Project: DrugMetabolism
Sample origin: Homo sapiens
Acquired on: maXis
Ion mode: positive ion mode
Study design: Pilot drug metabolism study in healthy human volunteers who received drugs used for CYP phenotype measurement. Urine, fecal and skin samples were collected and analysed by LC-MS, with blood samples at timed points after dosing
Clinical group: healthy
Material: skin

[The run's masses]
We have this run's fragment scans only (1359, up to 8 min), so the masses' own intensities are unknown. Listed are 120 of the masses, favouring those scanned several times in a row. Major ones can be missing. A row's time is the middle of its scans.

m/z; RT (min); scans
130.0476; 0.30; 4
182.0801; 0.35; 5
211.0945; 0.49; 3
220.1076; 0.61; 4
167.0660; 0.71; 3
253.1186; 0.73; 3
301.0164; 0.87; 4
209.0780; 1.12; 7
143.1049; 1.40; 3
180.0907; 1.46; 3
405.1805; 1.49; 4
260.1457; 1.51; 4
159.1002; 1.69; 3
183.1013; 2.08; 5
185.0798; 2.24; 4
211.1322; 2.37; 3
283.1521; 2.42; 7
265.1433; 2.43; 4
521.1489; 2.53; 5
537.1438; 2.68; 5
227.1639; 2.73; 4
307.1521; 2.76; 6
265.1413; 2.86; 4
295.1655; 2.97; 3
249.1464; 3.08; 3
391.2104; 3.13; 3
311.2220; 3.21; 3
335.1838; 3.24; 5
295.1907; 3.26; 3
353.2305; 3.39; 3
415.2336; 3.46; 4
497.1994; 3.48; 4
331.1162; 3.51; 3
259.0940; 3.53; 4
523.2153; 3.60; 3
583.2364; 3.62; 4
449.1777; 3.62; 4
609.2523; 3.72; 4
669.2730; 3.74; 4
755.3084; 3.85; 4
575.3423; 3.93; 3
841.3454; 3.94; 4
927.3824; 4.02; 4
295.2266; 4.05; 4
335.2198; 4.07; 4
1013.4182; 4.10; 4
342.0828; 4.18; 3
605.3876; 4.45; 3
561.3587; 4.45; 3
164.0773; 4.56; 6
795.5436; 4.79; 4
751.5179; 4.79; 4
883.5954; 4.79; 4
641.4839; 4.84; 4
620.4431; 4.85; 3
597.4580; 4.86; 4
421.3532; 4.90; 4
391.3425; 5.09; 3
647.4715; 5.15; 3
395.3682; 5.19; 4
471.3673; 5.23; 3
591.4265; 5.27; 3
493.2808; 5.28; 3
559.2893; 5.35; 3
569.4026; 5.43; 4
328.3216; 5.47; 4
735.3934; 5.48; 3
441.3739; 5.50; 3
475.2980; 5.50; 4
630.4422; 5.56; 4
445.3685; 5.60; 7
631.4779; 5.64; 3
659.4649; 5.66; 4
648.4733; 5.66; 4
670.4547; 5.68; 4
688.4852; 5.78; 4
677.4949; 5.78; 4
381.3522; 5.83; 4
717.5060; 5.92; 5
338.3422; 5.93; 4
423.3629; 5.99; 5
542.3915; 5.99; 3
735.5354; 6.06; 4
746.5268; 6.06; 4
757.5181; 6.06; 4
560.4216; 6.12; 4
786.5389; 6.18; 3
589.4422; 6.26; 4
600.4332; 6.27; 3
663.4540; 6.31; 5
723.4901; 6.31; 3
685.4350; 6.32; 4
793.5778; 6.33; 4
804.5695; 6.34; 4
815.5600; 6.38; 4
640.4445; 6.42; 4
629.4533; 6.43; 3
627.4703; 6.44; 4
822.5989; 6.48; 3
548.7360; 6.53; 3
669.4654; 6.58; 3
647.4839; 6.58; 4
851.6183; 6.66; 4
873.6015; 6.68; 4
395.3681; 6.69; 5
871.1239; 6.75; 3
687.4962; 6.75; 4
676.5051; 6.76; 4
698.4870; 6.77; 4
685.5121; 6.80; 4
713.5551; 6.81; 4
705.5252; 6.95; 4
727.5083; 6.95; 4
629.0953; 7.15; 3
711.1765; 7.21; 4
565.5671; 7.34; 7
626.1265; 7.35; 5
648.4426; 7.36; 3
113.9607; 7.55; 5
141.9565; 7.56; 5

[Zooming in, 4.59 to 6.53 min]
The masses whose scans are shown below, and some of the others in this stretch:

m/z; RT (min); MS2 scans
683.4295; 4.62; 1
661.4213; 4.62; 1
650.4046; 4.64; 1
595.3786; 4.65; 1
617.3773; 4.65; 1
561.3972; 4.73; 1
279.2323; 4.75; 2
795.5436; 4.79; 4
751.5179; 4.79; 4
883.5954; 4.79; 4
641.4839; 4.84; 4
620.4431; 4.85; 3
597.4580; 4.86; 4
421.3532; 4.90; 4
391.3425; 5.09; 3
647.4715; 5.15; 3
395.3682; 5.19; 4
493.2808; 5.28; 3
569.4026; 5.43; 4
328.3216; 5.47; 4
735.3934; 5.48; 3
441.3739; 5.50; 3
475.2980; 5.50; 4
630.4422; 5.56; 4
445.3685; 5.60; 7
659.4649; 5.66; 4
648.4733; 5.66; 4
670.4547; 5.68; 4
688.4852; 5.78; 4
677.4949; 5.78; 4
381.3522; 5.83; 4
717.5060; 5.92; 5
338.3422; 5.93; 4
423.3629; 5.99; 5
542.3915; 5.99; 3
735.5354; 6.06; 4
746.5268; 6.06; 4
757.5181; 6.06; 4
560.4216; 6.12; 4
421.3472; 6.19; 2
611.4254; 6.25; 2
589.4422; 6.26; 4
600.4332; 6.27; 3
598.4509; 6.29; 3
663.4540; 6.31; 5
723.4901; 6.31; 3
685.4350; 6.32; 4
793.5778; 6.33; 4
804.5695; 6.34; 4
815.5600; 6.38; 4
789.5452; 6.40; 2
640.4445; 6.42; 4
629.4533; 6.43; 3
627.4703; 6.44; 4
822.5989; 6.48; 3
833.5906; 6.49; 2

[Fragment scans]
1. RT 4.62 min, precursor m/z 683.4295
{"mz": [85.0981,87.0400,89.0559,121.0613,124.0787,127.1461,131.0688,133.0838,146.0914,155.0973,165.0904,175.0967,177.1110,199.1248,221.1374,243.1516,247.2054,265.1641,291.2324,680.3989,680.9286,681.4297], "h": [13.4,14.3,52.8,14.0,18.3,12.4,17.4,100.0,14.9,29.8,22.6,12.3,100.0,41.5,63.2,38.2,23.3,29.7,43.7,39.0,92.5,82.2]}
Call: Low-mass fragments fit 127.1461 C9H19+. No formula scored well. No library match.

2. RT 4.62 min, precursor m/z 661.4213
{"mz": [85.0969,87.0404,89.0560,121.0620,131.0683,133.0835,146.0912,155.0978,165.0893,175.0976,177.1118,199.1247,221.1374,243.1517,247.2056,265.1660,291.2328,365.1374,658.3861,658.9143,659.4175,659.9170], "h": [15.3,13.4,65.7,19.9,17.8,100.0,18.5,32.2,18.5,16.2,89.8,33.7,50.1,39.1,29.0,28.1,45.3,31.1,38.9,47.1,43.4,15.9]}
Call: No formula scored well. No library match.

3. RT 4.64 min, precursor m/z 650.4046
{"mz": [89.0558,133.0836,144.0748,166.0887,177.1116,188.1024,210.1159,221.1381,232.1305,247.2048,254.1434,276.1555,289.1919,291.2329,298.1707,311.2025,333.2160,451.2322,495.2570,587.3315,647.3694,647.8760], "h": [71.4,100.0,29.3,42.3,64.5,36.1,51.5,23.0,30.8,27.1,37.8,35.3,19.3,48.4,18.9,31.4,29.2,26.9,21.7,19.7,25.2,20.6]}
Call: Low-mass fragments fit 144.0748 C5H10N3O2+. No formula scored well. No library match.

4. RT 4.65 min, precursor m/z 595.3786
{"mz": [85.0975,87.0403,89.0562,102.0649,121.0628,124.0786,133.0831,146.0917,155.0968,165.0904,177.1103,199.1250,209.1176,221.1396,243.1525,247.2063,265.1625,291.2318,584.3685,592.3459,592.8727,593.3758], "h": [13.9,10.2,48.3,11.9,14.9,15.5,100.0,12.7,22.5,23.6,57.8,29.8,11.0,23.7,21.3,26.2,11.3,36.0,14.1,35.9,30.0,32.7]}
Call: Likely formula C31H56O9 ([M+Na]+, ion C31H56NaO9+).

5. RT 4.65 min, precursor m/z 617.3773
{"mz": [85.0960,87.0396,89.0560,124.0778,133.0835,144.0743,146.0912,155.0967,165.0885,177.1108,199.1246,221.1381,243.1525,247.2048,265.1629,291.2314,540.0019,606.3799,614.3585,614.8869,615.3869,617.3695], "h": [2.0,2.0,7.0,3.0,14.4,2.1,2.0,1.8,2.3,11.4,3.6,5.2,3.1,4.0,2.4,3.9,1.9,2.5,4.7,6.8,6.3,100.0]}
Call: Best ion formula, uncertain: C28H57O14+. A better scan would help confirm this.

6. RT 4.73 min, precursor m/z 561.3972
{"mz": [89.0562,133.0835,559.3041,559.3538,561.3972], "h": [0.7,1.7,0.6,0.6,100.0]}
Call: Best ion formula, uncertain: C28H58NaO9+.

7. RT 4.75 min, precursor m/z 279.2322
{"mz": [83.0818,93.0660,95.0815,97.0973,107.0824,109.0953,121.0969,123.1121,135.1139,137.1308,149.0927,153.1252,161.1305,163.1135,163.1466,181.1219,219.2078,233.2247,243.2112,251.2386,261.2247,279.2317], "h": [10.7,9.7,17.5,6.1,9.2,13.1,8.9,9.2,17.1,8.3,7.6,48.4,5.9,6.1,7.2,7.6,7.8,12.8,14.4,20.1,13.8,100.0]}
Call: Composition C18H31O2+; not identified further. A better scan would help confirm this.

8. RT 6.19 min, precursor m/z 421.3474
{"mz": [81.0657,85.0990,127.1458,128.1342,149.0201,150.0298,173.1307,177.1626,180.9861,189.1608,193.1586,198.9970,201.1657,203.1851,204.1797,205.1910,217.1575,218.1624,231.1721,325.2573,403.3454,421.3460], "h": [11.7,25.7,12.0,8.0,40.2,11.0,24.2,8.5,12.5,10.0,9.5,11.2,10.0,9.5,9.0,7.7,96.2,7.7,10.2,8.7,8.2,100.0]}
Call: Best ion formula, uncertain: C30H45O+. A better scan would help confirm this.

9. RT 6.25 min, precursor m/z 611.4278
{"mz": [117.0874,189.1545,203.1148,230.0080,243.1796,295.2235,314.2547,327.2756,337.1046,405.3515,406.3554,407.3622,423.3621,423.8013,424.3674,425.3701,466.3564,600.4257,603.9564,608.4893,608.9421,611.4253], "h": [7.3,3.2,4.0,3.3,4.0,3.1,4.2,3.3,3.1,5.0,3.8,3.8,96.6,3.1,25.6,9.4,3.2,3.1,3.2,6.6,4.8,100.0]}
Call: Best ion formula, uncertain: C36H60NaO6+. Confidence 0.59.

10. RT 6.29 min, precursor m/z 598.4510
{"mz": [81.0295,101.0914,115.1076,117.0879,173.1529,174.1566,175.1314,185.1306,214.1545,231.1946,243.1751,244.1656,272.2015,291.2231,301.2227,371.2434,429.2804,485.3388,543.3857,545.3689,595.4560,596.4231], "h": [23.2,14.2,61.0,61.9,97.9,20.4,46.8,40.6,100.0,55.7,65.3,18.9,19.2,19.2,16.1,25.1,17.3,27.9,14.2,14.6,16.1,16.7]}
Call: Likely formula C30H60O10 ([M+NH4]+, ion C30H64NO10+). A better scan would help confirm this. Confidence 0.71.
Peaks: 272.2015 = C18H26NO+; 243.1751 = C17H23O+; 231.1946 = C13H27O3+; 185.1306 = C14H17+; 175.1314 = C9H19O3+; 173.1529 = C10H21O2+

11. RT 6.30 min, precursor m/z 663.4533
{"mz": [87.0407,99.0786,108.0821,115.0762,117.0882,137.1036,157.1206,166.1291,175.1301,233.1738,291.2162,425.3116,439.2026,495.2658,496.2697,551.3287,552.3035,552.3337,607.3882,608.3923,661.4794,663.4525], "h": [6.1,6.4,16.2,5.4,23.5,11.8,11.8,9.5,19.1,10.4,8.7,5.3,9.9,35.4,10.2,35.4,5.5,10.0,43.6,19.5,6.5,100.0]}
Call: Tentatively Tris(2,4-di-tert-butylphenyl)phosphate, CC(C)(C)c1ccc(OP(=O)(Oc2ccc(C(C)(C)C)cc2C(C)(C)C)Oc2ccc(C(C)(C)C)cc2C(C)(C)C)c(C(C)(C)C)c1 (C42H63O4P, [M+H]+).

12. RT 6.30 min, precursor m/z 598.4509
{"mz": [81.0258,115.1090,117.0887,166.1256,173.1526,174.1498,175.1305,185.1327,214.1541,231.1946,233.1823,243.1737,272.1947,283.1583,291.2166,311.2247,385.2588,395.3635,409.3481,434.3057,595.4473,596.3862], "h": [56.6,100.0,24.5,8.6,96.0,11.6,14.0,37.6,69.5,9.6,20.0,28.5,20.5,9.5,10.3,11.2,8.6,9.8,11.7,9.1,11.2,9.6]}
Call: Likely formula C30H60O10 ([M+NH4]+, ion C30H64NO10+). A better scan would help confirm this. Confidence 0.70.
Peaks: 291.2166 = C15H31O5+; 243.1737 = C17H23O+; 231.1946 = C13H27O3+; 185.1327 = C14H17+; 175.1305 = C9H19O3+; 174.1498 = C9H20NO2+; 173.1526 = C10H21O2+

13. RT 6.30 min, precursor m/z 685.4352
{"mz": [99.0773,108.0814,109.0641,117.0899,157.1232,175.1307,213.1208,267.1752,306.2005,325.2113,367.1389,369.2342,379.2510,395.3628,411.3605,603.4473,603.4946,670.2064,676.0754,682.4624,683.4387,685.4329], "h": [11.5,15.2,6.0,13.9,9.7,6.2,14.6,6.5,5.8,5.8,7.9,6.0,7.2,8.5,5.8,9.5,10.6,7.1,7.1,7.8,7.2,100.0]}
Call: Elutes with scan 11, and the two masses fit one molecule, C42H63O4P, as [M+H]+ there and [M+Na]+ here. So this ion is probably C42H63NaO4P+.

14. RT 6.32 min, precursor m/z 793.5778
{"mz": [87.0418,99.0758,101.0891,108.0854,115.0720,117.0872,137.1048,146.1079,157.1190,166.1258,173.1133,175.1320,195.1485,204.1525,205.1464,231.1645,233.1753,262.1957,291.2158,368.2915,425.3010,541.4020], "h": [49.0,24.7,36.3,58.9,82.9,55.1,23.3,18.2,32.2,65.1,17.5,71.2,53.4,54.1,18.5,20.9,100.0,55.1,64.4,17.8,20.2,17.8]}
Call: Best ion formula, uncertain: C44H83NaO8P+. Another ion of the same compound would help confirm this.

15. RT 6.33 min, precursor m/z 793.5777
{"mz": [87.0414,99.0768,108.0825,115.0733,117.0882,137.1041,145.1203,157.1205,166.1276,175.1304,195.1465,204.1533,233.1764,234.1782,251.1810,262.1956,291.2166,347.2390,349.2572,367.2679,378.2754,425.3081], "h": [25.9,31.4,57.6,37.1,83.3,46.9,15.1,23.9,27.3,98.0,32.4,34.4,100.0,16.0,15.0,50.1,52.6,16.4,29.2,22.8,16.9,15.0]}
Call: Best ion formula, uncertain: C44H83NaO8P+. Another ion of the same compound would help confirm this.

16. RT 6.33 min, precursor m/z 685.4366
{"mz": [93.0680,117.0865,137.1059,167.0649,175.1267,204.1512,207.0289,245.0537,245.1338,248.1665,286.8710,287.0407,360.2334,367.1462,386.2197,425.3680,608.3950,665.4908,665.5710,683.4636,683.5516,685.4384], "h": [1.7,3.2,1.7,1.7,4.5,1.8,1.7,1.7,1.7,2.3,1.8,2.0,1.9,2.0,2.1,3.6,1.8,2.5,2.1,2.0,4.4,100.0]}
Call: Appears at about the same time as scan 11, and together they fit one molecule, C42H63O4P, as [M+H]+ there and [M+Na]+ here. That would make the ion C42H63NaO4P+.

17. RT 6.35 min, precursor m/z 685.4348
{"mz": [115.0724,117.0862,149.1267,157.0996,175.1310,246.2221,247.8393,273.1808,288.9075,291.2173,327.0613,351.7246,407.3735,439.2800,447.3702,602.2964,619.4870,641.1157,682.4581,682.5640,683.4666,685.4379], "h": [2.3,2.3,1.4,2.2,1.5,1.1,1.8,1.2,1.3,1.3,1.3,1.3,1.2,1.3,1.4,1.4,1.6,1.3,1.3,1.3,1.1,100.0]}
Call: Appears at about the same time as scan 11, and the two masses fit one molecule, C42H63O4P, as [M+H]+ there and [M+Na]+ here. That would make the ion C42H63NaO4P+.

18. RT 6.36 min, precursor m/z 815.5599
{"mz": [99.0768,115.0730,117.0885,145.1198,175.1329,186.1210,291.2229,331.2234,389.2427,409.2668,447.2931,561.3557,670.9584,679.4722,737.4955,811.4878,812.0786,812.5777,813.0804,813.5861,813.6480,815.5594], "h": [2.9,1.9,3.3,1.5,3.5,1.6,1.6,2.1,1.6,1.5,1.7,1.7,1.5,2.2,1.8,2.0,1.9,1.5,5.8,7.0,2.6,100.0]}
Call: Best ion formula, uncertain: C46H81NaO8P+. Another ion of the same compound would help confirm this.

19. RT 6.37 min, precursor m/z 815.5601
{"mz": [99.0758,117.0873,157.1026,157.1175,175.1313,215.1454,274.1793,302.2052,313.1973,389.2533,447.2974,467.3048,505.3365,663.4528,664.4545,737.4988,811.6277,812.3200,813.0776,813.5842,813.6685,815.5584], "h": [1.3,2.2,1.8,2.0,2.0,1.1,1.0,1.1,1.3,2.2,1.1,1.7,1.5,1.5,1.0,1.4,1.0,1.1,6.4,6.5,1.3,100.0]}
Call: Best ion formula, uncertain: C46H81NaO8P+. Another ion of the same compound would help confirm this.

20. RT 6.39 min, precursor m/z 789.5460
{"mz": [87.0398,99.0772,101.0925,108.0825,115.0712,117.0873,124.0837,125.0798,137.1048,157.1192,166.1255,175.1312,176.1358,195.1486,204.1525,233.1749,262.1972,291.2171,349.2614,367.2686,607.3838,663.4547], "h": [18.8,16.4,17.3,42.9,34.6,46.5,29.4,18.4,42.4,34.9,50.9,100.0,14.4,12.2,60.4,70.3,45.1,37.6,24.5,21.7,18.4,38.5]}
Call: Best ion formula, uncertain: C46H78O8P+. Another ion of the same compound would help confirm this. Some main peaks are unassigned, so the spectrum may be mixed.

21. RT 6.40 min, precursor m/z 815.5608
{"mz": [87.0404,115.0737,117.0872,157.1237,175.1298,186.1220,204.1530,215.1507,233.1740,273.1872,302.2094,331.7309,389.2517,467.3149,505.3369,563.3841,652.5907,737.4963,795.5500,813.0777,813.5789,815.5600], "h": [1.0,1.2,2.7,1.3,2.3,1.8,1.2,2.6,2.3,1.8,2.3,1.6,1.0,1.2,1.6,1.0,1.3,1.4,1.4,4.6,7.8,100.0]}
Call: Best ion formula, uncertain: C46H81NaO8P+. Another ion of the same compound would help confirm this.

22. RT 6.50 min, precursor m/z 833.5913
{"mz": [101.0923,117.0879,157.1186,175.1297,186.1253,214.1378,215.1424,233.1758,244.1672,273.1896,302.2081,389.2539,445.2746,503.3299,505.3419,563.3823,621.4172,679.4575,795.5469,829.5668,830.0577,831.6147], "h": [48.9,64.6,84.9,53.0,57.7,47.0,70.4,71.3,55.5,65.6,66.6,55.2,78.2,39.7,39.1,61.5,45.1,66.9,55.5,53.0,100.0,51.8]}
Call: Best ion formula, uncertain: C48H83NO8P+. What was isolated is the M+1 isotope of that ion.

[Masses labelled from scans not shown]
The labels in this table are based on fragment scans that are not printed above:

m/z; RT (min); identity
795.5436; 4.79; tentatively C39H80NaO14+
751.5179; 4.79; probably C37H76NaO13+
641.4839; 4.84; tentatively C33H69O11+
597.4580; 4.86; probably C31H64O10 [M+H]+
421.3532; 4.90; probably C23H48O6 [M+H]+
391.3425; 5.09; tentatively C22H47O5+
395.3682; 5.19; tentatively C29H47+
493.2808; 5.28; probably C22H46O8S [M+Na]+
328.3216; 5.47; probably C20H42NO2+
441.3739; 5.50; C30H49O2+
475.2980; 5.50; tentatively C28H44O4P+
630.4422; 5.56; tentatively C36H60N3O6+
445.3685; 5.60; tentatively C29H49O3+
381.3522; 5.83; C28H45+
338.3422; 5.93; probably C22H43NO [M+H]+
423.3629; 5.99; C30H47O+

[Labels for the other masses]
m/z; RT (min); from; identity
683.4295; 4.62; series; probably an ethoxylated polymer, one of a series with steps of C2H4O
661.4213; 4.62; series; probably an ethoxylated polymer, one of a series with steps of C2H4O
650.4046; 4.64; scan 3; unknown
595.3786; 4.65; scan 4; probably C31H56O9 [M+Na]+
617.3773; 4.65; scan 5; tentatively C28H57O14+
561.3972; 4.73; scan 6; tentatively C28H58NaO9+
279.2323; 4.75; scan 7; probably C18H31O2+
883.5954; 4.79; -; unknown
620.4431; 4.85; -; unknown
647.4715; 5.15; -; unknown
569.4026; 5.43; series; probably an ethoxylated polymer, one of a series with steps of C2H4O
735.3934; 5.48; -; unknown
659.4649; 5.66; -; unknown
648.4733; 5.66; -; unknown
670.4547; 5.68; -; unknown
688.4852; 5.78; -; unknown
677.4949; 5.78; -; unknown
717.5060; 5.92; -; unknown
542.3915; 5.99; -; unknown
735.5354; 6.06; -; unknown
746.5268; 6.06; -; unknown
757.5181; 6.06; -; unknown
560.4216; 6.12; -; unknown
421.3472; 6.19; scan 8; tentatively C30H45O+
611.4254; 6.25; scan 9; tentatively C36H60NaO6+
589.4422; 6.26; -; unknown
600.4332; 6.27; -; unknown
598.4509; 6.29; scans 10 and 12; probably C30H60O10 [M+NH4]+
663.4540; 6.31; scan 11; tentatively Tris(2,4-di-tert-butylphenyl)phosphate, C42H63O4P [M+H]+, usually a lab contaminant
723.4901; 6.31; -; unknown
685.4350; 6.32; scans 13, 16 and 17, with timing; probably [M+Na]+ of the molecule that gives 663.4540 (tentatively Tris(2,4-di-tert-butylphenyl)phosphate), usually a lab contaminant
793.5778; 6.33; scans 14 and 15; tentatively C44H83NaO8P+
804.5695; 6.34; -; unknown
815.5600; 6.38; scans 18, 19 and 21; tentatively C46H81NaO8P+
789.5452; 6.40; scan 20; tentatively C46H78O8P+ (the spectrum may be mixed)
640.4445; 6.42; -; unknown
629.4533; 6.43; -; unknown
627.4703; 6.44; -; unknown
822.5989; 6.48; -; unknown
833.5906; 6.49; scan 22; perhaps an isotope peak of C48H83NO8P+

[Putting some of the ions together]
- At 6.31 min, 2 masses probably come from one molecule, tentatively Tris(2,4-di-tert-butylphenyl)phosphate (C42H63O4P), usually a lab contaminant: 663.4540 [M+H]+ and 685.4350 [M+Na]+.